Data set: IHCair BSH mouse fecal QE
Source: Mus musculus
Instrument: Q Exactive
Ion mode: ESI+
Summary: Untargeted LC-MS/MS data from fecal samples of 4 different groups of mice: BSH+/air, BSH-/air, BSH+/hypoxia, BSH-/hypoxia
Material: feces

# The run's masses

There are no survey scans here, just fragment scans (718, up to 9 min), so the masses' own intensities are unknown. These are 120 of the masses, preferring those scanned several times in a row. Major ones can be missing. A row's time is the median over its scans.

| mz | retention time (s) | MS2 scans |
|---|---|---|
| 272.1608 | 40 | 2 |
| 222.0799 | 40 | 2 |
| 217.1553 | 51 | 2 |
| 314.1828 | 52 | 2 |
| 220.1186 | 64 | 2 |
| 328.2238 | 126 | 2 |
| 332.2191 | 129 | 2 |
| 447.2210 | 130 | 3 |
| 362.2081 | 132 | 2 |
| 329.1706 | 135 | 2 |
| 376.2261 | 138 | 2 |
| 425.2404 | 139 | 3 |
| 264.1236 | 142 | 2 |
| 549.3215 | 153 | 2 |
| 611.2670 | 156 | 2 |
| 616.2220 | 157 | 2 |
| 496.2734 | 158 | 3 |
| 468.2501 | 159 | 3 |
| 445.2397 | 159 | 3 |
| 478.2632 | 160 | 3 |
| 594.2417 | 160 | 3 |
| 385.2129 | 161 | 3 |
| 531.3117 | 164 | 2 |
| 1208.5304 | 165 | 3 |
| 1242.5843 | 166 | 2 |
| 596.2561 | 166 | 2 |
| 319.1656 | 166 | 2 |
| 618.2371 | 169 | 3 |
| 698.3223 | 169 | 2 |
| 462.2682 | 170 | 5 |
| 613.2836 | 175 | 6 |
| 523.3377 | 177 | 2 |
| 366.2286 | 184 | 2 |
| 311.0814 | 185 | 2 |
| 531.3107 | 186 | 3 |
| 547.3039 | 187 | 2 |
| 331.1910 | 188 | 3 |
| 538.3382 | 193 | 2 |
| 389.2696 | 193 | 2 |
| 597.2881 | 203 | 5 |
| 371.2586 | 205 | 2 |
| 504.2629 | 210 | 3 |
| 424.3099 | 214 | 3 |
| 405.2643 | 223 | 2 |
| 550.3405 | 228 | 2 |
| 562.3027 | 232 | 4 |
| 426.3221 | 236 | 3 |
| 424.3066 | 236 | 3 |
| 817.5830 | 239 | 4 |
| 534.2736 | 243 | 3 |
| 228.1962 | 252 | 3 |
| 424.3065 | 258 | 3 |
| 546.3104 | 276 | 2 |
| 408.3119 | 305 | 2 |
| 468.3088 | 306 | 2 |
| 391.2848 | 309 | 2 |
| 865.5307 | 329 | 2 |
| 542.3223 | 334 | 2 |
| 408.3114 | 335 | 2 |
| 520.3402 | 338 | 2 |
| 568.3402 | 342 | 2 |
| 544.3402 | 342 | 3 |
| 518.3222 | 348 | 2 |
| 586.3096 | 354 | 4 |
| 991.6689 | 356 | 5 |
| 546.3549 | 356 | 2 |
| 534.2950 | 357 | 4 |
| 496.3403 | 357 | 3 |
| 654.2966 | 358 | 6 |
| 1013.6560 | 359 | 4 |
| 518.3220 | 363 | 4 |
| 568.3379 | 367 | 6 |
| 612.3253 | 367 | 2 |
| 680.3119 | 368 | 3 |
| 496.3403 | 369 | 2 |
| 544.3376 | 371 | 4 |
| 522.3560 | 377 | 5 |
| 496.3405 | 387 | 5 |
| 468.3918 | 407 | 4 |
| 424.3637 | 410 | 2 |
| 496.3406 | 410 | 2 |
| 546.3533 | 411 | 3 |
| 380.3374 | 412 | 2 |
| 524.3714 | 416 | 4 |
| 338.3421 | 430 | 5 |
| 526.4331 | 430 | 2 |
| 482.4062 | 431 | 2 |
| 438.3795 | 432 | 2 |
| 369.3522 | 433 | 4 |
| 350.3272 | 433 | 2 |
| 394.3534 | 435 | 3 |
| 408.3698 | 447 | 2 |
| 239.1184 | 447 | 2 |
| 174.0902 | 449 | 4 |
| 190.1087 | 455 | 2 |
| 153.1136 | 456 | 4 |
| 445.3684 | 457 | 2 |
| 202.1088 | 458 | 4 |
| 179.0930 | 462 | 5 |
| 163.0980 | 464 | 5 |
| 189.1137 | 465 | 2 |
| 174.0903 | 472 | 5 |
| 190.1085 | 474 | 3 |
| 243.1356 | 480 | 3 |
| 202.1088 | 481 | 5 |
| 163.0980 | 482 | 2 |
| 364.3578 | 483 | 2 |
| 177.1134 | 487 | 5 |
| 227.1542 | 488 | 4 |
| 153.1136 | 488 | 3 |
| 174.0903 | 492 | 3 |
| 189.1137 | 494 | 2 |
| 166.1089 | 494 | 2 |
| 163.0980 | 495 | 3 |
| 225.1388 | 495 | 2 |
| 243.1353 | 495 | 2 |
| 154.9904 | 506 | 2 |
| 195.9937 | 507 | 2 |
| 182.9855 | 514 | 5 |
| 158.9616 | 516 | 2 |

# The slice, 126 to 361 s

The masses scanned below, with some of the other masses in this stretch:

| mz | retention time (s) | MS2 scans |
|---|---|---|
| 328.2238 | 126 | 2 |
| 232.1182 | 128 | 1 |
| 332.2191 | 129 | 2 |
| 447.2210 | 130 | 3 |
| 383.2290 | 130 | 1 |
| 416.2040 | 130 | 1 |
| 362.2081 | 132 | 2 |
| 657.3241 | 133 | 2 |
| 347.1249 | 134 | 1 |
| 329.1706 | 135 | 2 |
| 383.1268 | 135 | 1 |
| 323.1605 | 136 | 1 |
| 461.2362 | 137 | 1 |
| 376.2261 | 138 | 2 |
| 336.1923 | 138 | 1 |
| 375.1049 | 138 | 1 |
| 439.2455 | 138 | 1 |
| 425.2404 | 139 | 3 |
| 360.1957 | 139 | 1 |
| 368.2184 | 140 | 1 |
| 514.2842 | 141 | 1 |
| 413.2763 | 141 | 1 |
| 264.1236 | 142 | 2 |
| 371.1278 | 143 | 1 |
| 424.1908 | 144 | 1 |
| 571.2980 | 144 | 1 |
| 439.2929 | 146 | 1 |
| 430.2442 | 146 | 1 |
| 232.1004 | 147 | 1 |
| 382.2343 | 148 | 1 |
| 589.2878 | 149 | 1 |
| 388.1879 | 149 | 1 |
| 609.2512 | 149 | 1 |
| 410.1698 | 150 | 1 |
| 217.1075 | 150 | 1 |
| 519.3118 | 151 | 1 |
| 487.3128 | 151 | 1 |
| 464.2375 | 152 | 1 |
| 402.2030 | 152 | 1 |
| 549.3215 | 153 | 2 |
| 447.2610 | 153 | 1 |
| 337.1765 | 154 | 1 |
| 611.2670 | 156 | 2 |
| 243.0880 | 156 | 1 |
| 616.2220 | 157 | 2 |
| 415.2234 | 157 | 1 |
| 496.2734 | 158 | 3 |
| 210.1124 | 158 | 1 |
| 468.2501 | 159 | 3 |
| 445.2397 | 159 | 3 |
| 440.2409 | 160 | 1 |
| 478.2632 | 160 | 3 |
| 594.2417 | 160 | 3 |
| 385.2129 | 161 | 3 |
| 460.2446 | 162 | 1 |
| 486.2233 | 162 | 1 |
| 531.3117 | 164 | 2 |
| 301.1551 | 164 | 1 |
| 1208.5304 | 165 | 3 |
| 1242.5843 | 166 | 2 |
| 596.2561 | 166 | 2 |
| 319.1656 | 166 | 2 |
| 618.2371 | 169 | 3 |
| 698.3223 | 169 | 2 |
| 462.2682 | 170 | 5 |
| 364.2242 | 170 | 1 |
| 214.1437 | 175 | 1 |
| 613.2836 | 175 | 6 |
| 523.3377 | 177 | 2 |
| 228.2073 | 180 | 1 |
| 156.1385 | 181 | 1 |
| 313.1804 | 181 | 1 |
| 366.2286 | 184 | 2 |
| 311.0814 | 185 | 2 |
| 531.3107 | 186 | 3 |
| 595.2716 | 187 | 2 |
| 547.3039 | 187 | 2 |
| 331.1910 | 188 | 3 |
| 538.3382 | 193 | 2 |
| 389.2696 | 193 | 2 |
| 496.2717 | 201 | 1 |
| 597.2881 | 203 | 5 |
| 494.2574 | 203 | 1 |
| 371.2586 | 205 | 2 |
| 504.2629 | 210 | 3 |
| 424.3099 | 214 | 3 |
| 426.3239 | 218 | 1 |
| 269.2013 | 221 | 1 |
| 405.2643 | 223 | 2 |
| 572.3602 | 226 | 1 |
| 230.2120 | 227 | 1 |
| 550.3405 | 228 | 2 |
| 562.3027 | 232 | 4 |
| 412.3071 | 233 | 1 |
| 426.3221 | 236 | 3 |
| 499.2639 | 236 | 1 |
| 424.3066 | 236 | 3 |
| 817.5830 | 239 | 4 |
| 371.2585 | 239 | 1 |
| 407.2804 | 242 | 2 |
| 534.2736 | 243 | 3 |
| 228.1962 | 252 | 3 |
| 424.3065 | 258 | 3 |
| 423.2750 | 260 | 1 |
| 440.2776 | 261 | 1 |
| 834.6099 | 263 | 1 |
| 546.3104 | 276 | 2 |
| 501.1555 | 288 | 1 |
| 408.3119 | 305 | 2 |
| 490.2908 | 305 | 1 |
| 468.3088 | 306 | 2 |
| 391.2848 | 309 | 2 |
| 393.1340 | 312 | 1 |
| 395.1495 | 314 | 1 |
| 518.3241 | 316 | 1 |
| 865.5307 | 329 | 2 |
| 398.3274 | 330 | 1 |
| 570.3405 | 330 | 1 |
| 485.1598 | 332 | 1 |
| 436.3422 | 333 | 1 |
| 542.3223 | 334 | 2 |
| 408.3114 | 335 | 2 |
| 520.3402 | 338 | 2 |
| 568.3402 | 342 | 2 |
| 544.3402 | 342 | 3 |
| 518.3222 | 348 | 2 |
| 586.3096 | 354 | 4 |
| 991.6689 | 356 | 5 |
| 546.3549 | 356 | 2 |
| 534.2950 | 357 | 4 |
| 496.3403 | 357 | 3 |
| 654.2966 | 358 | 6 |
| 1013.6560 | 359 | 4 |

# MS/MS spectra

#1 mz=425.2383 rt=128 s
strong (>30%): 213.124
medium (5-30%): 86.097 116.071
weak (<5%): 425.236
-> Tentative composition C20H33N4O6+. Estimated probability 0.80. Class: Polypeptides.
Annotated peaks: m/z 86.097 C5H12N+ | m/z 116.071 C5H10NO2+ | m/z 213.124 C10H17N2O3+ | m/z 425.236 C20H33N4O6+ precursor

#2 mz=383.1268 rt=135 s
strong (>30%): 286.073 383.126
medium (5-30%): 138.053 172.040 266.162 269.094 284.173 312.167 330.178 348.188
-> No confident formula. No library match.

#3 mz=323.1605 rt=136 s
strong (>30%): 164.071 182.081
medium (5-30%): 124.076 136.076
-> Tentative composition C16H23N2O5+. Estimated probability 0.51.
Annotated peaks: m/z 124.076 C7H10NO+ | m/z 136.076 C8H10NO+ | m/z 164.071 C9H10NO2+ | m/z 182.081 C9H12NO3+

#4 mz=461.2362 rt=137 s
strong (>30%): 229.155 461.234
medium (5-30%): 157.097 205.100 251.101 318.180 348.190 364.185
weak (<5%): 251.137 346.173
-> Low-mass fragments fit 157.097 C7H13N2O2+. Ranked ion formulas (unconfirmed): C18H33N6O8+ 0.11. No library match.

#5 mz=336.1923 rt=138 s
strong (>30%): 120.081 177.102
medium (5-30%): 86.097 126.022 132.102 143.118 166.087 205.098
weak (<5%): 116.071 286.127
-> Tentatively Gly-Leu-Phe, CC(C)CC(NC(=O)CN)C(=O)NC(Cc1ccccc1)C(=O)O or a related isomer (C17H25N3O4, [M+H]+). Estimated probability 0.51.
Annotated peaks: m/z 86.097 C5H12N+ | m/z 116.071 C5H10NO2+ | m/z 120.081 C8H10N+ | m/z 132.102 C6H14NO2+ | m/z 143.118 C7H15N2O+ | m/z 166.087 C9H12NO2+ | m/z 177.102 C10H13N2O+ | m/z 205.098 C11H13N2O2+
Candidates for C17H25N3O4 [M+H]+, with the chance of each: Gly-Leu-Phe, CC(C)CC(NC(=O)CN)C(=O)NC(Cc1ccccc1)C(=O)O (29%) | Gly-Phe-Leu, CC(C)CC(NC(=O)C(Cc1ccccc1)NC(=O)CN)C(=O)O (5%) | Gly-Phe-Ile, CCC(C)C(NC(=O)C(Cc1ccccc1)NC(=O)CN)C(=O)O (5%) | Gly-Ile-Phe, CCC(C)C(NC(=O)CN)C(=O)NC(Cc1ccccc1)C(=O)O (5%) | none of these (56%)

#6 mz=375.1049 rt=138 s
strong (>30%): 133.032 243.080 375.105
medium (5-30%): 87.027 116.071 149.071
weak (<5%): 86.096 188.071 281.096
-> Ranked ion formulas (unconfirmed): C15H23N2O5S2+ 0.67. The first would be C15H22N2O5S2 as [M+H]+. Assuming C15H23N2O5S2+: assigned product ions: 243.080 C10H15N2O3S+, 188.071 C11H10NO2+, 149.071 C8H9N2O+, 133.032 C5H9O2S+, 116.071 C5H10NO2+, 87.027 C4H7S+, 86.096 C5H12N+. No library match.

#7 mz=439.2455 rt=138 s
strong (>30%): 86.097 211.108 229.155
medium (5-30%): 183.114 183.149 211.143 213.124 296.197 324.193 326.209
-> Low-mass fragments fit 86.097 C5H12N+. Often a marker: 86.097 (leucine or isoleucine immonium); isomers are possible. No confident formula. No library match.

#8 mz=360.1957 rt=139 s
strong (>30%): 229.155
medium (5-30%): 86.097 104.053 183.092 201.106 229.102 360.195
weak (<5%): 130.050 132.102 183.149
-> Tentatively Met-Pro-Ile, CCC(C)C(NC(=O)C1CCCN1C(=O)C(N)CCSC)C(=O)O or a related isomer (C16H29N3O4S, [M+H]+). Estimated probability 0.52.
Annotated peaks: m/z 86.097 C5H12N+ | m/z 104.053 C4H10NS+ | m/z 130.050 C5H8NO3+ | m/z 183.092 C12H11N2+ | m/z 201.106 C9H17N2OS+ | m/z 229.155 C11H21N2O3+ | m/z 360.195 C16H30N3O4S+ precursor
Candidates for C16H29N3O4S [M+H]+, with the chance of each: Met-Pro-Ile, CCC(C)C(NC(=O)C1CCCN1C(=O)C(N)CCSC)C(=O)O (22%) | Met-Pro-Leu, CSCCC(N)C(=O)N1CCCC1C(=O)NC(CC(C)C)C(=O)O (17%) | none of these (61%)

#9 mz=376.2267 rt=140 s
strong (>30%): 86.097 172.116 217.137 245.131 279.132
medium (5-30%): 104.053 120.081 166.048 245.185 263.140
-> C17H34N3O4S+; most likely C17H33N3O4S as [M+H]+. No structure assigned. A better scan would help confirm this. Estimated probability 0.83.
Annotated peaks: m/z 86.097 C5H12N+ | m/z 104.053 C4H10NS+ | m/z 120.081 C8H10N+ | m/z 172.116 C9H18NS+ | m/z 217.137 C10H21N2OS+ | m/z 245.131 C11H21N2O2S+

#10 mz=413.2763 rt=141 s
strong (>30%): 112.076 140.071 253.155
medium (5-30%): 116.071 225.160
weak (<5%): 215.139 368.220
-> C20H37N4O5+; most likely C20H36N4O5 as [M+H]+. No structure assigned. Estimated probability 0.84. Class: Polypeptides. A better scan would help confirm this.
Annotated peaks: m/z 112.076 C6H10NO+ | m/z 116.071 C5H10NO2+ | m/z 140.071 C7H10NO2+ | m/z 215.139 C10H19N2O3+ | m/z 225.160 C12H21N2O2+ | m/z 253.155 C13H21N2O3+

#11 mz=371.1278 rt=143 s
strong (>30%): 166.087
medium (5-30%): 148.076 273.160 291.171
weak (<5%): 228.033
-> Neutral losses: SO3 to 291.171. Ranked ion formulas (unconfirmed): C16H23N2O6S+ 0.78. The first would be C16H22N2O6S as [M+H]+. Assuming C16H23N2O6S+: fragment formulas: 291.171 C16H23N2O3+, 273.160 C16H21N2O2+, 166.087 C9H12NO2+, 148.076 C9H10NO+. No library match.

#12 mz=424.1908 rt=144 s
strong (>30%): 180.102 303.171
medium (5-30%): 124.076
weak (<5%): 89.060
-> Ranked ion formulas (unconfirmed): C20H30N3O5S+ 0.67. The first would be C20H29N3O5S as [M+H]+. Assuming C20H30N3O5S+: assigned product ions: 303.171 C17H23N2O3+, 180.102 C10H14NO2+, 124.076 C7H10NO+. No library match.

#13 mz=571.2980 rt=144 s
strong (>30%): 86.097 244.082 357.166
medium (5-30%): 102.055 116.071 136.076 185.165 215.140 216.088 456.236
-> Tentative composition C26H43N4O10+. Another ion of the same compound would help confirm this. Estimated probability 0.51.
Annotated peaks: m/z 86.097 C5H12N+ | m/z 102.055 C4H8NO2+ | m/z 116.071 C5H10NO2+ | m/z 136.076 C8H10NO+ | m/z 185.165 C10H21N2O+ | m/z 215.140 C10H19N2O3+ | m/z 216.088 C9H14NO5+ | m/z 244.082 C10H14NO6+ | m/z 357.166 C16H25N2O7+

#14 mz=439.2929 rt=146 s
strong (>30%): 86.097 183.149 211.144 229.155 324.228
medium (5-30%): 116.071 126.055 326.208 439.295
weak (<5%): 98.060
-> C22H39N4O5+; most likely C22H38N4O5 as [M+H]+. No structure assigned. Estimated probability 1.00. Class: Polypeptides.
Annotated peaks: m/z 86.097 C5H12N+ | m/z 98.060 C5H8NO+ | m/z 116.071 C5H10NO2+ | m/z 126.055 C6H8NO2+ | m/z 183.149 C10H19N2O+ | m/z 211.144 C11H19N2O2+ | m/z 229.155 C11H21N2O3+ | m/z 324.228 C17H30N3O3+ | m/z 326.208 C16H28N3O4+ | m/z 439.295 C22H39N4O5+ precursor
Candidates for C22H38N4O5 [M+H]+, with the chance of each: CC(C)CC(N)C(=O)N1CCCC1C(=O)NC(CC(C)C)C(=O)N1CCCC1C(=O)O (in silico) (7%) | CCC(C)C(N)C(=O)N1CCCC1C(=O)NC(CC(C)C)C(=O)N1CCCC1C(=O)O (in silico) (4%) | CCC(C)C(NC(=O)C1CCCN1C(=O)C(N)CC(C)C)C(=O)N1CCCC1C(=O)O (in silico) (3%) | none of these (86%)

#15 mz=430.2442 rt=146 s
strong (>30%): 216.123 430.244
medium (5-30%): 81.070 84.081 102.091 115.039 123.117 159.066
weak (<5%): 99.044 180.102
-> Likely COC(=O)CCC(=O)OCCN1C(C)(C)CC(OC(=O)CCC(=O)OC)CC1(C)C (C21H35NO8, [M+H]+). Estimated probability 0.76. Class: Carboxylic acids and derivatives.
Annotated peaks: m/z 81.070 C6H9+ | m/z 84.081 C5H10N+ tetrahydropyridinium (piperidine type) | m/z 102.091 C5H12NO+ | m/z 115.039 C5H7O3+ from *C(=O)CCC(=O)OC | m/z 123.117 C9H15+ | m/z 159.066 C7H11O4+ from *CCOC(=O)CCC(=O)OC | m/z 180.102 C10H14NO2+ | m/z 216.123 C10H18NO4+ | m/z 430.244 C21H36NO8+ precursor
Candidates for C21H35NO8 [M+H]+, with the chance of each: COC(=O)CCC(=O)OCCN1C(C)(C)CC(OC(=O)CCC(=O)OC)CC1(C)C (76%) | none of these (24%)

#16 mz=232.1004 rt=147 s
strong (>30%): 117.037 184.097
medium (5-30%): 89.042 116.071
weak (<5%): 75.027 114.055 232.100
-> Composition C10H18NO3S+; not identified further. Estimated probability 1.00. Class: Carboxylic acids and derivatives.
Annotated peaks: m/z 89.042 C4H9S+ | m/z 116.071 C5H10NO2+ | m/z 117.037 C5H9OS+ | m/z 184.097 C9H14NO3+ loss of CH4S | m/z 232.100 C10H18NO3S+ precursor

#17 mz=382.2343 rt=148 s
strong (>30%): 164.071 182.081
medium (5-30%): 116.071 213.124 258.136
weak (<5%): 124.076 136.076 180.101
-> Tentative composition C19H32N3O5+. Another ion of the same compound would help confirm this. Estimated probability 0.57.
Annotated peaks: m/z 116.071 C5H10NO2+ | m/z 164.071 C9H10NO2+ | m/z 182.081 C9H12NO3+ | m/z 213.124 C10H17N2O3+

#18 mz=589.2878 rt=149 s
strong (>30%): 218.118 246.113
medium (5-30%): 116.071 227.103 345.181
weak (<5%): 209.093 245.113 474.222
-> Tentative composition C29H41N4O9+. Estimated probability 0.69.
Annotated peaks: m/z 116.071 C5H10NO2+ | m/z 218.118 C13H16NO2+ | m/z 227.103 C10H15N2O4+ | m/z 246.113 C14H16NO3+ | m/z 345.181 C19H25N2O4+

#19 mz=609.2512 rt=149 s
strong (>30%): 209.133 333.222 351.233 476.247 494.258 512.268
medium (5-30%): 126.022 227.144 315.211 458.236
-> Tentative composition C26H45N2O10S2+. Estimated probability 0.76. Class: Steroids and steroid derivatives.
Annotated peaks: m/z 126.022 C2H8NO3S+ | m/z 227.144 C16H19O+ | m/z 512.268 C26H42NO7S+ loss of H3NO3S
Candidates for C26H41NO10S2 [M+NH4]+, with the chance of each: CC(CCC(=O)NCCS(=O)(=O)O)C1CCC2C3C(=O)CC4CC(=O)CCC4(C)C3CC(OS(=O)(=O)O)C12C (in silico) (11%) | CC(CCC(=O)NCCS(=O)(=O)O)C1CCC2C3C(OS(=O)(=O)O)CC4=CC(=O)CCC4(C)C3CC(O)C12C (in silico) (4%) | none of these (85%)

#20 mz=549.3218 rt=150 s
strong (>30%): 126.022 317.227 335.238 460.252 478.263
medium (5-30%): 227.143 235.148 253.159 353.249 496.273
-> C26H49N2O8S+; most likely C26H45NO8S as [M+NH4]+. No structure assigned. Estimated probability 0.79. Class: Steroids and steroid derivatives. A better scan would help confirm this.
Annotated peaks: m/z 126.022 C2H8NO3S+ | m/z 227.143 C16H19O+ | m/z 317.227 C16H33N2O2S+ | m/z 353.249 C24H33O2+ | m/z 460.252 C26H38NO4S+ | m/z 478.263 C26H40NO5S+ | m/z 496.273 C26H42NO6S+ loss of 2 H2O + NH3

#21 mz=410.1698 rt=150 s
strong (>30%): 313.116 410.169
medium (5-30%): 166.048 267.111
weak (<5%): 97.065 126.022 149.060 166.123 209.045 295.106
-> Tentative composition C20H25N3NaO5+. Estimated probability 0.59.
Annotated peaks: m/z 97.065 C6H9O+ | m/z 149.060 C9H9O2+ | m/z 166.048 C6H9NNaO3+ | m/z 166.123 C10H16NO+ | m/z 209.045 C10H9O5+ | m/z 267.111 C14H16N2NaO2+ | m/z 295.106 C15H16N2NaO3+ | m/z 313.116 C15H18N2NaO4+ loss of C5H7NO | m/z 410.169 C20H25N3NaO5+ precursor
Candidates for C20H25N3O5 [M+Na]+, with the chance of each: O=CN1CCCC1C(=O)NC(Cc1ccccc1)C(=O)N1CCCC1C(=O)O (in silico) (14%) | none of these (86%)

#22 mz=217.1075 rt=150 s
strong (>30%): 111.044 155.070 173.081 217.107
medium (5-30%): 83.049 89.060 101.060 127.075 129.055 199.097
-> Composition C10H17O5+; not identified further. Estimated probability 0.99.
Annotated peaks: m/z 83.049 C5H7O+ | m/z 89.060 C4H9O2+ | m/z 101.060 C5H9O2+ | m/z 111.044 C6H7O2+ | m/z 127.075 C7H11O2+ loss of C3H6O3 | m/z 129.055 C6H9O3+ loss of C4H8O2 | m/z 155.070 C8H11O3+ loss of C2H6O2 | m/z 173.081 C8H13O4+ loss of C2H4O | m/z 199.097 C10H15O4+ loss of H2O | m/z 217.107 C10H17O5+ precursor

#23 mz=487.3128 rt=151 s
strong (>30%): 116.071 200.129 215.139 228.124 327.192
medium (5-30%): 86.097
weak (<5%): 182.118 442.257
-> Low-mass fragments fit 116.071 C5H10NO2+, 86.097 C5H12N+. Often a marker: 86.097 (leucine or isoleucine immonium); isomers are possible. Ranked ion formulas (unconfirmed): C23H43N4O7+ 0.18. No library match.

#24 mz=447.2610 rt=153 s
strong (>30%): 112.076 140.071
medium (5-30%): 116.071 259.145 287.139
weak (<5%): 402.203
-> Low-mass fragments fit 140.071 C7H10NO2+, 116.071 C5H10NO2+, 112.076 C6H10NO+. Ranked ion formulas (unconfirmed): C23H35N4O5+ 0.44. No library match.

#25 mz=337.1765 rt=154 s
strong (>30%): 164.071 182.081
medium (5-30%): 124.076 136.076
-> Composition C17H25N2O5+; not identified further. Another ion of the same compound would help confirm this. Estimated probability 0.92.
Annotated peaks: m/z 124.076 C7H10NO+ | m/z 136.076 C8H10NO+ | m/z 164.071 C9H10NO2+ | m/z 182.081 C9H12NO3+

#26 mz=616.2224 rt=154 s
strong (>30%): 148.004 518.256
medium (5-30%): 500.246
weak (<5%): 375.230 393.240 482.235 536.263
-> C26H43NNaO10S2+; most likely C26H43NO10S2 as [M+Na]+. No structure assigned. Estimated probability 0.80. Class: Steroids and steroid derivatives.
Annotated peaks: m/z 500.246 C22H39NNaO10+ | m/z 518.256 C26H41NNaO6S+ loss of H2O4S
Candidates for C26H43NO10S2 [M+Na]+, with the chance of each: CC(CCC(=O)NCCS(=O)(=O)O)C1CCC2C3C(=O)CC4CC(OS(=O)(=O)O)CCC4(C)C3CC(O)C12C (in silico) (13%) | none of these (87%)

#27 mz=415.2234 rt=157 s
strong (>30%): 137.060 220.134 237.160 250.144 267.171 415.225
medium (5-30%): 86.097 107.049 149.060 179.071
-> C23H31N2O5+; most likely C23H30N2O5 as [M+H]+. No structure assigned. Estimated probability 1.00. Class: Phenols.
Annotated peaks: m/z 86.097 C5H12N+ | m/z 107.049 C7H7O+ | m/z 137.060 C8H9O2+ | m/z 149.060 C9H9O2+ | m/z 179.071 C10H11O3+ | m/z 220.134 C13H18NO2+ | m/z 237.160 C13H21N2O2+ | m/z 250.144 C14H20NO3+ | m/z 267.171 C14H23N2O3+ | m/z 415.225 C23H31N2O5+ precursor
Candidates for C23H30N2O5 [M+H]+, with the chance of each: COc1cc(CCC(=O)NCCCCNC(=O)CCc2ccc(O)cc2)ccc1O (in silico) (20%) | none of these (80%)

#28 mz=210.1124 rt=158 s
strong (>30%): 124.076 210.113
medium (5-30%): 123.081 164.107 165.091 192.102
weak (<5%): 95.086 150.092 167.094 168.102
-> C11H16NO3+; most likely C11H15NO3 as [M+H]+. No structure assigned. Estimated probability 0.78.
Annotated peaks: m/z 123.081 C8H11O+ loss of C3H5NO2 | m/z 124.076 C7H10NO+ loss of C4H6O2 | m/z 164.107 C10H14NO+ loss of CH2O2 | m/z 165.091 C10H13O2+ loss of CH3NO | m/z 192.102 C11H14NO2+ loss of H2O | m/z 210.113 C11H16NO3+ precursor

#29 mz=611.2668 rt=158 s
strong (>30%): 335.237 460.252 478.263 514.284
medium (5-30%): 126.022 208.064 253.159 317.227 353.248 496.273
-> Elutes with scan 26, and together they fit one molecule, C26H43NO10S2, as [M+Na]+ there and [M+NH4]+ here. The ion is then C26H47N2O10S2+.
Annotated peaks: m/z 126.022 C2H8NO3S+ | m/z 208.064 C7H14NO4S+ | m/z 514.284 C26H44NO7S+ loss of H3NO3S
Candidates for C26H43NO10S2 [M+NH4]+, with the chance of each: CC(CCC(=O)NCCS(=O)(=O)O)C1CCC2C3C(=O)CC4CC(OS(=O)(=O)O)CCC4(C)C3CC(O)C12C (in silico) (11%) | CC(CCC(=O)NCCS(=O)(=O)O)C1CCC2C3C(O)CC4CC(=O)CCC4(C)C3CC(OS(=O)(=O)O)C12C (in silico) (3%) | none of these (86%)

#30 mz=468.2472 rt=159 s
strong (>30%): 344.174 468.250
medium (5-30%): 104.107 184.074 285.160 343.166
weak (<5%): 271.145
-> Low-mass fragments fit 104.107 C5H14NO+. Ranked ion formulas (unconfirmed): C24H35N3NaO5+ 0.15. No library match.

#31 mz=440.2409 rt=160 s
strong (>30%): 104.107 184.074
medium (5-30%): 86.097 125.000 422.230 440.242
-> A weak lead: PC 11:0, C19H38NO8P, [M+H]+. Estimated probability 0.95.
Annotated peaks: m/z 86.097 C5H12N+ | m/z 104.107 C5H14NO+ | m/z 125.000 C2H6O4P+ | m/z 184.074 C5H15NO4P+ | m/z 422.230 C19H37NO7P+ loss of H2O | m/z 440.242 C19H39NO8P+ precursor

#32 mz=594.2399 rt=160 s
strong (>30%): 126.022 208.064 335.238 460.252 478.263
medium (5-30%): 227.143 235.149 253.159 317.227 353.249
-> Elutes with scan 26, and together they fit one molecule, C26H43NO10S2, as [M+Na]+ there and [M+H]+ here. So this ion is probably C26H44NO10S2+.
Annotated peaks: m/z 126.022 C2H8NO3S+ | m/z 208.064 C7H14NO4S+ | m/z 227.143 C16H19O+ | m/z 235.149 C18H19+ | m/z 253.159 C18H21O+ | m/z 317.227 C24H29+ | m/z 335.238 C24H31O+ | m/z 353.249 C24H33O2+
Candidates for C26H43NO10S2 [M+H]+, with the chance of each: CC(CCC(=O)NCCS(=O)(=O)O)C1CCC2C3C(OS(=O)(=O)O)CC4CC(=O)CCC4(C)C3CC(O)C12C (in silico) (10%) | CC(CCC(=O)NCCS(=O)(=O)O)C1CCC2C3C(=O)CC4CC(OS(=O)(=O)O)CCC4(C)C3CC(O)C12C (in silico) (4%) | CC(CCC(=O)NCCS(=O)(=O)O)C1CCC2C3C(O)CC4CC(=O)CCC4(C)C3CC(OS(=O)(=O)O)C12C (in silico) (3%) | none of these (83%)

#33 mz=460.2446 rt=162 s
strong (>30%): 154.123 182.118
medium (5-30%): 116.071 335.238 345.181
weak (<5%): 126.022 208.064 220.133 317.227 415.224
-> Low-mass fragments fit 154.123 C9H16NO+, 116.071 C5H10NO2+. Ranked ion formulas (unconfirmed): C24H34N3O6+ 0.41. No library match.

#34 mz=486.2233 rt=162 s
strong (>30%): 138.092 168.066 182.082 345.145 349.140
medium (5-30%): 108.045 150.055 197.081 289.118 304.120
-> Low-mass fragments fit 168.066 C8H10NO3+, 138.092 C8H12NO+, 108.045 C6H6NO+. Ranked ion formulas (unconfirmed): C25H32N3O7+ 0.20. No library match.

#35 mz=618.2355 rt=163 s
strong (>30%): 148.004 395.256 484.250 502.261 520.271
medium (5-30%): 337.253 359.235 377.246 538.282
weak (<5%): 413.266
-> Tentatively 3-Sulfocholyltaurine, CC(CCC(=O)NCCS(=O)(=O)O)C1CCC2C3C(O)CC4CC(OS(=O)(=O)O)CCC4(C)C3CC(O)C12C or a related isomer (C26H45NO10S2, [M+Na]+). Estimated probability 0.52. Class: Steroids and steroid derivatives.
Annotated peaks: m/z 413.266 C24H38NaO4+ | m/z 484.250 C25H40O7S+• | m/z 502.261 C25H42O8S+• | m/z 520.271 C26H43NNaO6S+ loss of H2O4S | m/z 538.282 C26H45NNaO7S+ loss of SO3
Candidates for C26H45NO10S2 [M+Na]+, with the chance of each: 3-Sulfocholyltaurine, CC(CCC(=O)NCCS(=O)(=O)O)C1CCC2C3C(O)CC4CC(OS(=O)(=O)O)CCC4(C)C3CC(O)C12C (14%) | CC(CCC(=O)NCCS(=O)(=O)O)C1CCC2C3C(OS(=O)(=O)O)CC4CC(O)CCC4(C)C3CC(O)C12C (9%) | CC(CCC(=O)NCCS(=O)(=O)O)C1CCC2C3C(OS(=O)(=O)O)C(O)C4CC(O)CCC4(C)C3CCC12C (7%) | none of these (70%)

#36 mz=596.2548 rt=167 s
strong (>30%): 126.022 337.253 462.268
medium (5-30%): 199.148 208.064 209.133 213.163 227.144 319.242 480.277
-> Elutes with scan 35, and the two masses fit one molecule, C26H45NO10S2, as [M+Na]+ there and [M+H]+ here. So this ion is probably C26H46NO10S2+.
Annotated peaks: m/z 126.022 C2H8NO3S+ | m/z 199.148 C15H19+ | m/z 208.064 C7H14NO4S+ | m/z 209.133 C16H17+ | m/z 213.163 C16H21+ | m/z 227.144 C16H19O+ | m/z 319.242 C24H31+ | m/z 337.253 C24H33O+

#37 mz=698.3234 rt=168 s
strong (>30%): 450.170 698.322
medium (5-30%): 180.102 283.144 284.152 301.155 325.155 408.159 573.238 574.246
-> Tentative composition C35H48N5O8S+. Estimated probability 0.74.
Annotated peaks: m/z 180.102 C10H14NO2+ | m/z 284.152 C11H26NO5S+ | m/z 408.159 C19H26N3O5S+ | m/z 450.170 C21H28N3O6S+ | m/z 573.238 C28H37N4O7S+ | m/z 698.322 C35H48N5O8S+ precursor
Candidates for C35H47N5O8S [M+H]+, with the chance of each: C=CC1=C(C)C(Cc2[nH]c(Cc3[nH]c(CC4NC(=O)C(CC)=C4C)c(C)c3CCC(=O)O)c(CCC(=O)NCCS(=O)(=O)O)c2C)NC1=O (in silico) (15%) | none of these (85%)

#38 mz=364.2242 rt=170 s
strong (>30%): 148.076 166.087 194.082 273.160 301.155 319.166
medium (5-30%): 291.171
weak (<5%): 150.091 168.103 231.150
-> Neutral losses: C2H7N to 319.166, C3H9NO2 to 273.160. Ranked ion formulas (unconfirmed): C19H30N3O4+ 0.33. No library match.

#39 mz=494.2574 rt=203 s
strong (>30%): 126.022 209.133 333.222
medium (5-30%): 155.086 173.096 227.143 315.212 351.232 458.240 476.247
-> Composition C26H40NO6S+; not identified further. Estimated probability 0.97. Class: Steroids and steroid derivatives.
Annotated peaks: m/z 126.022 C2H8NO3S+ | m/z 155.086 C12H11+ | m/z 173.096 C12H13O+ | m/z 209.133 C16H17+ | m/z 227.143 C16H19O+ | m/z 315.212 C24H27+ | m/z 333.222 C24H29O+ | m/z 351.232 C24H31O2+ | m/z 476.247 C26H38NO5S+ loss of H2O
Candidates, with the chance of each: CC(CCC(=O)NCCS(=O)(=O)O)C1CCC2C3C(O)CC4=CC(=O)CCC4(C)C3CC(O)C12C as [M+H-H2O]+ (in silico) (12%) | CC(CCC(=O)NCCS(=O)(=O)O)C1CCC2C3C=CC4=CC(=O)CCC4(C)C3CC(O)C12C as [M+H]+ (in silico) (9%) | none of these (79%)

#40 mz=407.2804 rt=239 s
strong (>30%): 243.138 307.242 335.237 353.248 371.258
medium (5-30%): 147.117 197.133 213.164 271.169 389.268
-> Level 2: 3-alpha-7-beta-12-keto | C24H38O5 | [M+H]+ | CC(CCC(=O)O)C1CCC2C3C(O)CC4CC(O)CCC4(C)C3CC(=O)C12C. Belongs to Lipids and lipid-like molecules > Steroids and steroid derivatives.
Annotated peaks: m/z 147.117 C11H15+ | m/z 197.133 C15H17+ | m/z 213.164 C16H21+ | m/z 307.242 C23H31+ | m/z 335.237 C24H31O+ | m/z 353.248 C24H33O2+ loss of 3 H2O | m/z 371.258 C24H35O3+ loss of 2 H2O | m/z 389.268 C24H37O4+ loss of H2O

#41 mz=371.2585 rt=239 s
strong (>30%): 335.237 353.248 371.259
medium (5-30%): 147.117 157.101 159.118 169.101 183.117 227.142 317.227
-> Elutes with scan 40, and together they fit one molecule, C24H38O5, as [M+H]+ there and [M+H-2H2O]+ here. The ion is then C24H35O3+.
Annotated peaks: m/z 147.117 C11H15+ | m/z 157.101 C12H13+ | m/z 159.118 C12H15+ | m/z 183.117 C14H15+ | m/z 317.227 C24H29+ loss of 3 H2O | m/z 335.237 C24H31O+ loss of 2 H2O | m/z 353.248 C24H33O2+ loss of H2O | m/z 371.259 C24H35O3+ precursor

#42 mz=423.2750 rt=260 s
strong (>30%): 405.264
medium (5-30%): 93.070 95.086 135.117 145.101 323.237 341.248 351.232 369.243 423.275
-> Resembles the [M+H]+ spectrum of 12-Ketolithocholic acid (CC(CCC(=O)O)C1CCC2C3CCC4CC(O)CCC4(C)C3CC(=O)C12C, m/z 391.2843); the precursor differs by +O2. 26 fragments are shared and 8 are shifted. That gives C24H38O6 ([M+H]+). The link is tentative.
Annotated peaks: m/z 93.070 C7H9+ | m/z 95.086 C7H11+ | m/z 135.117 C10H15+ | m/z 145.101 C11H13+ | m/z 341.248 C23H33O2+ | m/z 351.232 C24H31O2+ | m/z 369.243 C24H33O3+ loss of 3 H2O | m/z 405.264 C24H37O5+ loss of H2O | m/z 423.275 C24H39O6+ precursor

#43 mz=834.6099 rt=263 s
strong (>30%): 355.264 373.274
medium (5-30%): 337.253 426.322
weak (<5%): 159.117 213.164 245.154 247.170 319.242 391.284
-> Composition C48H84NO10+; not identified further. Estimated probability 0.95.
Annotated peaks: m/z 213.164 C16H21+ | m/z 245.154 C16H21O2+ | m/z 319.242 C24H31+ | m/z 337.253 C24H33O+ | m/z 355.264 C24H35O2+ | m/z 373.274 C24H37O3+ | m/z 391.284 C24H39O4+ | m/z 426.322 C24H44NO5+

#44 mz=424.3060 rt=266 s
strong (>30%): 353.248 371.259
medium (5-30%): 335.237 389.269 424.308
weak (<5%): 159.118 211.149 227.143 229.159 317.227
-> Composition C24H42NO5+; not identified further. Estimated probability 1.00. Class: Steroids and steroid derivatives.
Annotated peaks: m/z 335.237 C24H31O+ | m/z 353.248 C24H33O2+ | m/z 371.259 C24H35O3+ loss of 2 H2O + NH3 | m/z 389.269 C24H37O4+ loss of H2O + NH3 | m/z 424.308 C24H42NO5+ precursor

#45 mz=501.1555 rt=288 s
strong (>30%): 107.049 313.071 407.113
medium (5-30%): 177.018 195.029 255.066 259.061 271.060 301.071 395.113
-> C29H25O8+; most likely C29H24O8 as [M+H]+. No structure assigned. Estimated probability 0.97. Class: Diarylheptanoids.
Annotated peaks: m/z 107.049 C7H7O+ | m/z 177.018 C9H5O4+ | m/z 195.029 C9H7O5+ | m/z 255.066 C15H11O4+ | m/z 259.061 C14H11O5+ | m/z 271.060 C15H11O5+ | m/z 301.071 C16H13O6+ | m/z 313.071 C17H13O6+ | m/z 395.113 C22H19O7+ | m/z 407.113 C23H19O7+ loss of C6H6O
Candidates for C29H24O8 [M+H]+, with the chance of each: gericudranin D, O=C1c2c(O)c(Cc3ccc(O)cc3)c(O)c(Cc3ccc(O)cc3)c2OC(c2ccc(O)cc2)C1O (14%) | none of these (86%)

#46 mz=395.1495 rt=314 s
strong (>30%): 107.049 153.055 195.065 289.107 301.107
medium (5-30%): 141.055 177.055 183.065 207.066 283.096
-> Composition C23H23O6+; not identified further. Estimated probability 1.00. Class: Diarylheptanoids.
Annotated peaks: m/z 107.049 C7H7O+ | m/z 141.055 C7H9O3+ | m/z 153.055 C8H9O3+ | m/z 177.055 C10H9O3+ | m/z 183.065 C9H11O4+ | m/z 195.065 C10H11O4+ | m/z 207.066 C11H11O4+ | m/z 283.096 C17H15O4+ | m/z 289.107 C16H17O5+ | m/z 301.107 C17H17O5+ loss of C6H6O

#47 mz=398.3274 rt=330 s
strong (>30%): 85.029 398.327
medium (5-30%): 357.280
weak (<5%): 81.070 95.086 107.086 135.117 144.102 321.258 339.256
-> Lipid: CAR 16:1 (C23H43NO4, [M+H]+).
Annotated peaks: m/z 85.029 C4H5O2+ | m/z 398.327 C23H44NO4+ precursor

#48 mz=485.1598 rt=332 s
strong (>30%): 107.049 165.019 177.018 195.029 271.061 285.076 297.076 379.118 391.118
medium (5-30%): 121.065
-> C29H25O7+; most likely C29H24O7 as [M+H]+. No structure assigned. Estimated probability 1.00. Class: Diarylheptanoids.
Annotated peaks: m/z 107.049 C7H7O+ | m/z 121.065 C8H9O+ | m/z 165.019 C8H5O4+ | m/z 177.018 C9H5O4+ | m/z 195.029 C9H7O5+ | m/z 271.061 C15H11O5+ | m/z 285.076 C16H13O5+ | m/z 297.076 C17H13O5+ | m/z 379.118 C22H19O6+ | m/z 391.118 C23H19O6+ loss of C6H6O

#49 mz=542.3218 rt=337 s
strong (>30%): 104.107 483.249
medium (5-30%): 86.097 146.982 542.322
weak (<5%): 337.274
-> Composition C26H50NNaO7P+; not identified further. Estimated probability 0.99. Class: Glycerophospholipids.
Annotated peaks: m/z 86.097 C5H12N+ | m/z 104.107 C5H14NO+ | m/z 146.982 C2H5NaO4P+ | m/z 337.274 C21H37O3+ | m/z 483.249 C23H41NaO7P+ loss of C3H9N | m/z 542.322 C26H50NNaO7P+ precursor

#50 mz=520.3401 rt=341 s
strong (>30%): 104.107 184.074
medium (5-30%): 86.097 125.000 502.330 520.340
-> LPC 18:2, C26H50NO7P, [M+H]+; lysophosphatidylcholine by its class-specific fragments. The chain is known only by its carbons and double bonds.
Annotated peaks: m/z 86.097 C5H12N+ | m/z 104.107 C5H14NO+ | m/z 125.000 C2H6O4P+ | m/z 184.074 C5H15NO4P+ | m/z 502.330 C26H49NO6P+ loss of H2O | m/z 520.340 C26H51NO7P+ precursor

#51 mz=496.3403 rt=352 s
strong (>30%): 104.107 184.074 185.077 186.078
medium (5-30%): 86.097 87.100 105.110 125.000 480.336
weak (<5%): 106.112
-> Lipid: LPC 16:0 (C24H50NO7P, [M+H]+).
Annotated peaks: m/z 86.097 C5H12N+ | m/z 104.107 C5H14NO+ | m/z 125.000 C2H6O4P+ | m/z 184.074 C5H15NO4P+

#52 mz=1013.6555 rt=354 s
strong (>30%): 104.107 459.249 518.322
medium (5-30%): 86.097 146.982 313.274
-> Elutes with scan 51, and together they fit one molecule, C24H50NO7P, as [M+H]+ there and [2M+Na]+ here. That would make the ion C48H100N2NaO14P2+.
Annotated peaks: m/z 86.097 C5H12N+ | m/z 104.107 C5H14NO+ | m/z 146.982 C2H5NaO4P+ | m/z 518.322 C24H50NNaO7P+

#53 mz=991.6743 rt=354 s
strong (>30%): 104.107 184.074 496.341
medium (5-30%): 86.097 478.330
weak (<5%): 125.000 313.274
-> Composition C48H101N2O14P2+; not identified further. Estimated probability 0.98. Class: Glycerophospholipids.
Annotated peaks: m/z 86.097 C5H12N+ | m/z 104.107 C5H14NO+ | m/z 125.000 C2H6O4P+ | m/z 184.074 C5H15NO4P+ | m/z 478.330 C24H49NO6P+ | m/z 496.341 C24H51NO7P+

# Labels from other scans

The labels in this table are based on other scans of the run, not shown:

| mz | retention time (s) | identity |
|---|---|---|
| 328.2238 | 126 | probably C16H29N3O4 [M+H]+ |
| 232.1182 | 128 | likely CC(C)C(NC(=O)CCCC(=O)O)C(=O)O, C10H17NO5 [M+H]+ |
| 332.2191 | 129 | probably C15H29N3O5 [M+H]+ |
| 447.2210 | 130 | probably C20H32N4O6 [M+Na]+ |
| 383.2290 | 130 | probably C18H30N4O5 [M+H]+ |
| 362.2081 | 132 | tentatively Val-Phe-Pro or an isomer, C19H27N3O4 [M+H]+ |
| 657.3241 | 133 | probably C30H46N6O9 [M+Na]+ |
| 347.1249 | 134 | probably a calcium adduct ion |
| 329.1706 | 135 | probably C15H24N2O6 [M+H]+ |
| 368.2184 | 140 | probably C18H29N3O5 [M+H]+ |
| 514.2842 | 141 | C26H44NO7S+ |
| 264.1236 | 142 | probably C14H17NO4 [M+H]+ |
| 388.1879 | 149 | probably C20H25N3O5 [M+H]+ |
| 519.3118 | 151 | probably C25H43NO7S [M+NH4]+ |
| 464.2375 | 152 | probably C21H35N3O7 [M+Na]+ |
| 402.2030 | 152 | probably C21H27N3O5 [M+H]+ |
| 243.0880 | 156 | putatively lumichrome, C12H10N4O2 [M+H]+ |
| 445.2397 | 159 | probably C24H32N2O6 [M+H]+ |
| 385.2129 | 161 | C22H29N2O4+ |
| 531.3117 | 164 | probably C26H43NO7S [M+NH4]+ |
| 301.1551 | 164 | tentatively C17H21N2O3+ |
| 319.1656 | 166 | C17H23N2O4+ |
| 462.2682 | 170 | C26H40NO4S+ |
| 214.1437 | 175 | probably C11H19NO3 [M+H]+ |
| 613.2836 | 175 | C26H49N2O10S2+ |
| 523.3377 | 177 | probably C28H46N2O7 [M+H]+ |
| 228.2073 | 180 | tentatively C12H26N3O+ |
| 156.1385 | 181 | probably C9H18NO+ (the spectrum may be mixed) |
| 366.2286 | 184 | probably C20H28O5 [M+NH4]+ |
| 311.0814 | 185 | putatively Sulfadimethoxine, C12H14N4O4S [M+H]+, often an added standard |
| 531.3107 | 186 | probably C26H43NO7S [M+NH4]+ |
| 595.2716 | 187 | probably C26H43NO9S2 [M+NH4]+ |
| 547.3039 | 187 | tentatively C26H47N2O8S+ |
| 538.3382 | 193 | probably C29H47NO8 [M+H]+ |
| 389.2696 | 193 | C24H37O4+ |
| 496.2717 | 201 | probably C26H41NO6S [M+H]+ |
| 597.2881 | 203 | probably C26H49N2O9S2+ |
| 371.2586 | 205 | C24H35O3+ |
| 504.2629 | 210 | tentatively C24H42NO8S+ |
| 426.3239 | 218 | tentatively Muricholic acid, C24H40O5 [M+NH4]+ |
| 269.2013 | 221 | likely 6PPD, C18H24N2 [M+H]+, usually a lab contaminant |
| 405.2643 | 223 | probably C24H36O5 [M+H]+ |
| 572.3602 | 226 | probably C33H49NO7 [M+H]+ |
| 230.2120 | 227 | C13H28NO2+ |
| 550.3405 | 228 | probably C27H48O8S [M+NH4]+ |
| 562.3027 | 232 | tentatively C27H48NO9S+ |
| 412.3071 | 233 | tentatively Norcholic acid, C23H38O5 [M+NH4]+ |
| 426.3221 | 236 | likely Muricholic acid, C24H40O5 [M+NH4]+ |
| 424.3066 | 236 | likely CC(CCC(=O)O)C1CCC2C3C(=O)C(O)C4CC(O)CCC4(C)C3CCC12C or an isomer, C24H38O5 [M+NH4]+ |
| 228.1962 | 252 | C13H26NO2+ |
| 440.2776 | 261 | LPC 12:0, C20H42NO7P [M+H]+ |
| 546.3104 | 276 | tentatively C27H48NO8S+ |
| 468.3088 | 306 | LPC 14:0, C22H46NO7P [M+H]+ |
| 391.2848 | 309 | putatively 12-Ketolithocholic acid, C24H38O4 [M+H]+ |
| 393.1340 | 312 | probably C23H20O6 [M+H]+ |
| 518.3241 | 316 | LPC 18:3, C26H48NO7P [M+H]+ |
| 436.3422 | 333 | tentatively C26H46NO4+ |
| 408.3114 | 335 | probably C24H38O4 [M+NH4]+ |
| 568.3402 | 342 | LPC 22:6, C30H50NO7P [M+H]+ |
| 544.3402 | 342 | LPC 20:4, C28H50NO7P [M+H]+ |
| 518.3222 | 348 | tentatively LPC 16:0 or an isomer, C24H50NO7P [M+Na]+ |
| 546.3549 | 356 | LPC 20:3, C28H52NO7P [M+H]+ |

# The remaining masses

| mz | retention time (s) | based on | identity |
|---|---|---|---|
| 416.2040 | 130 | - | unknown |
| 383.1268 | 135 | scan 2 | unknown |
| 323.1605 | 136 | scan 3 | tentatively C16H23N2O5+ |
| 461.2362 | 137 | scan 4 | unknown |
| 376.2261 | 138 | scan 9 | probably C17H33N3O4S [M+H]+ |
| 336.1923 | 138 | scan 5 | tentatively Gly-Leu-Phe or an isomer, C17H25N3O4 [M+H]+ |
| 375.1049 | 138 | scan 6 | unknown |
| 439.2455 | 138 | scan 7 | unknown |
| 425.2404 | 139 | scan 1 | tentatively C20H33N4O6+ |
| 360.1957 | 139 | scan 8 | tentatively Met-Pro-Ile or an isomer, C16H29N3O4S [M+H]+ |
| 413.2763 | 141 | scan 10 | probably C20H36N4O5 [M+H]+ |
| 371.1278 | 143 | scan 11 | unknown |
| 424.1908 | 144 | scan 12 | unknown |
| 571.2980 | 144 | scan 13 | tentatively C26H43N4O10+ |
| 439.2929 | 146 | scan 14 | probably C22H38N4O5 [M+H]+ |
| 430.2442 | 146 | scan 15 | likely COC(=O)CCC(=O)OCCN1C(C)(C)CC(OC(=O)CCC(=O)OC)CC1(C)C, C21H35NO8 [M+H]+, usually a lab contaminant |
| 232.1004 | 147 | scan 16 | C10H18NO3S+ |
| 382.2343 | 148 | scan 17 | tentatively C19H32N3O5+ |
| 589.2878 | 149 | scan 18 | tentatively C29H41N4O9+ |
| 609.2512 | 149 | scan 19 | tentatively C26H45N2O10S2+ |
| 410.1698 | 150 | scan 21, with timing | probably [M+Na]+ of the molecule that gives 388.1879 (C20H25N3O5) |
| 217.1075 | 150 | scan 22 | C10H17O5+ |
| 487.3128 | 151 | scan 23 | unknown |
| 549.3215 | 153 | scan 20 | probably C26H45NO8S [M+NH4]+ |
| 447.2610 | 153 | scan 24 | unknown |
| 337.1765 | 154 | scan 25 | probably C17H25N2O5+ |
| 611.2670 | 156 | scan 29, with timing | probably [M+NH4]+ of the molecule that gives 594.2417 (C26H43NO10S2) |
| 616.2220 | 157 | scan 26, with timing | probably [M+Na]+ of the molecule that gives 594.2417 (C26H43NO10S2) |
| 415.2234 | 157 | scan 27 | probably C23H30N2O5 [M+H]+ |
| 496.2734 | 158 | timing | probably [M+H-2H2O]+ of the molecule that gives 549.3215 (C26H45NO8S) |
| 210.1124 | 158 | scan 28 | probably C11H15NO3 [M+H]+ |
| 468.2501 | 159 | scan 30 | unknown |
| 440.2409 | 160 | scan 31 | tentatively PC 11:0, C19H38NO8P [M+H]+ |
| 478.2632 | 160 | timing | probably [M+H-2H2O]+ of the molecule that gives 531.3117 (C26H43NO7S) |
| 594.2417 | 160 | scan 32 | probably C26H43NO10S2 [M+H]+ |
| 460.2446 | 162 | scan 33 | unknown |
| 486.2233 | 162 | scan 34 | unknown |
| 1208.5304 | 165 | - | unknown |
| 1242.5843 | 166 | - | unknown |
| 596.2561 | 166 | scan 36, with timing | probably [M+H]+ of the molecule that gives 618.2371 (tentatively 3-Sulfocholyltaurine or an isomer) |
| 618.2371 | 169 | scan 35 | tentatively 3-Sulfocholyltaurine or an isomer, C26H45NO10S2 [M+Na]+ |
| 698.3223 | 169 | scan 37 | tentatively C35H48N5O8S+ |
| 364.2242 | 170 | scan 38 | unknown |
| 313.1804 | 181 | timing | probably [M+H-2H2O]+ of the molecule that gives 366.2286 (C20H28O5) |
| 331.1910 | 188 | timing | probably [M+H-H2O]+ of the molecule that gives 366.2286 (C20H28O5) |
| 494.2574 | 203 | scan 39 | C26H40NO6S+ |
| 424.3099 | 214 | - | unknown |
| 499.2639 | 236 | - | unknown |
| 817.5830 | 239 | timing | probably [2M+H]+ of the molecule that gives 426.3221 (likely Muricholic acid) |
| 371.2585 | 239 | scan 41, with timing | probably [M+H-2H2O]+ of the molecule that gives 407.2804 (putatively 3-alpha-7-beta-12-keto) |
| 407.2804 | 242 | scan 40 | putatively 3-alpha-7-beta-12-keto, C24H38O5 [M+H]+ |
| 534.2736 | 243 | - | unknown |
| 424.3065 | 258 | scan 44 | C24H42NO5+ |
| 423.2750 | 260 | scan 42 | probably C24H38O6 [M+H]+ |
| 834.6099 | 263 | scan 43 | C48H84NO10+ |
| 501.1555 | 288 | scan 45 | probably C29H24O8 [M+H]+ |
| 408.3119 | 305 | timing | probably [M+NH4]+ of the molecule that gives 391.2848 (putatively 12-Ketolithocholic acid) |
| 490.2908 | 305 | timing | probably [M+Na]+ of the molecule that gives 468.3088 (LPC 14:0) |
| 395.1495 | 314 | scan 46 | C23H23O6+ |
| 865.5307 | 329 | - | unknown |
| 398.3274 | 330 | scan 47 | CAR 16:1, C23H43NO4 [M+H]+ |
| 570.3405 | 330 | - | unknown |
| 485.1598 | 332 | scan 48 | probably C29H24O7 [M+H]+ |
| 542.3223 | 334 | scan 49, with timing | probably [M+Na]+ of the molecule that gives 520.3402 (LPC 18:2) |
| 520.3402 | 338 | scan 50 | LPC 18:2, C26H50NO7P [M+H]+ |
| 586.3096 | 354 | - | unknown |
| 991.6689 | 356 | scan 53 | C48H101N2O14P2+ |
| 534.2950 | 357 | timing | probably [M+K]+ of the molecule that gives 496.3403 (LPC 16:0) |
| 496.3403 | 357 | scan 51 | LPC 16:0, C24H50NO7P [M+H]+ |
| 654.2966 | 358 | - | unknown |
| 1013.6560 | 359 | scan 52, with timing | probably [2M+Na]+ of the molecule that gives 496.3403 (LPC 16:0) |

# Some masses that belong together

- At 149 s, 2 masses probably come from one molecule, C20H25N3O5: 388.1879 [M+H]+ and 410.1698 [M+Na]+.
- At 153 s, 2 masses probably come from one molecule, C26H45NO8S: 549.3215 [M+NH4]+ and 496.2734 [M+H-2H2O]+.
- At 160 s, 3 masses probably come from one molecule, C26H43NO10S2: 594.2417 [M+H]+, 616.2220 [M+Na]+ and 611.2670 [M+NH4]+.
- At 164 s, 2 masses probably come from one molecule, C26H43NO7S: 531.3117 [M+NH4]+ and 478.2632 [M+H-2H2O]+.
- At 169 s, 2 masses probably come from one molecule, tentatively 3-Sulfocholyltaurine or an isomer (C26H45NO10S2): 618.2371 [M+Na]+ and 596.2561 [M+H]+.
- At 184 s, 3 masses probably come from one molecule, C20H28O5: 366.2286 [M+NH4]+, 331.1910 [M+H-H2O]+ and 313.1804 [M+H-2H2O]+.
- At 236 s, 2 masses probably come from one molecule, likely Muricholic acid (C24H40O5): 426.3221 [M+NH4]+ and 817.5830 [2M+H]+.
- At 242 s, 2 masses probably come from one molecule, putatively 3-alpha-7-beta-12-keto (C24H38O5): 407.2804 [M+H]+ and 371.2585 [M+H-2H2O]+.
- At 306 s, 2 masses probably come from one molecule, LPC 14:0 (C22H46NO7P): 468.3088 [M+H]+ and 490.2908 [M+Na]+.
- At 309 s, 2 masses probably come from one molecule, putatively 12-Ketolithocholic acid (C24H38O4): 391.2848 [M+H]+ and 408.3119 [M+NH4]+.
- At 338 s, 2 masses probably come from one molecule, LPC 18:2 (C26H50NO7P): 520.3402 [M+H]+ and 542.3223 [M+Na]+.
- At 357 s, 3 masses probably come from one molecule, LPC 16:0 (C24H50NO7P): 496.3403 [M+H]+, 534.2950 [M+K]+ and 1013.6560 [2M+Na]+.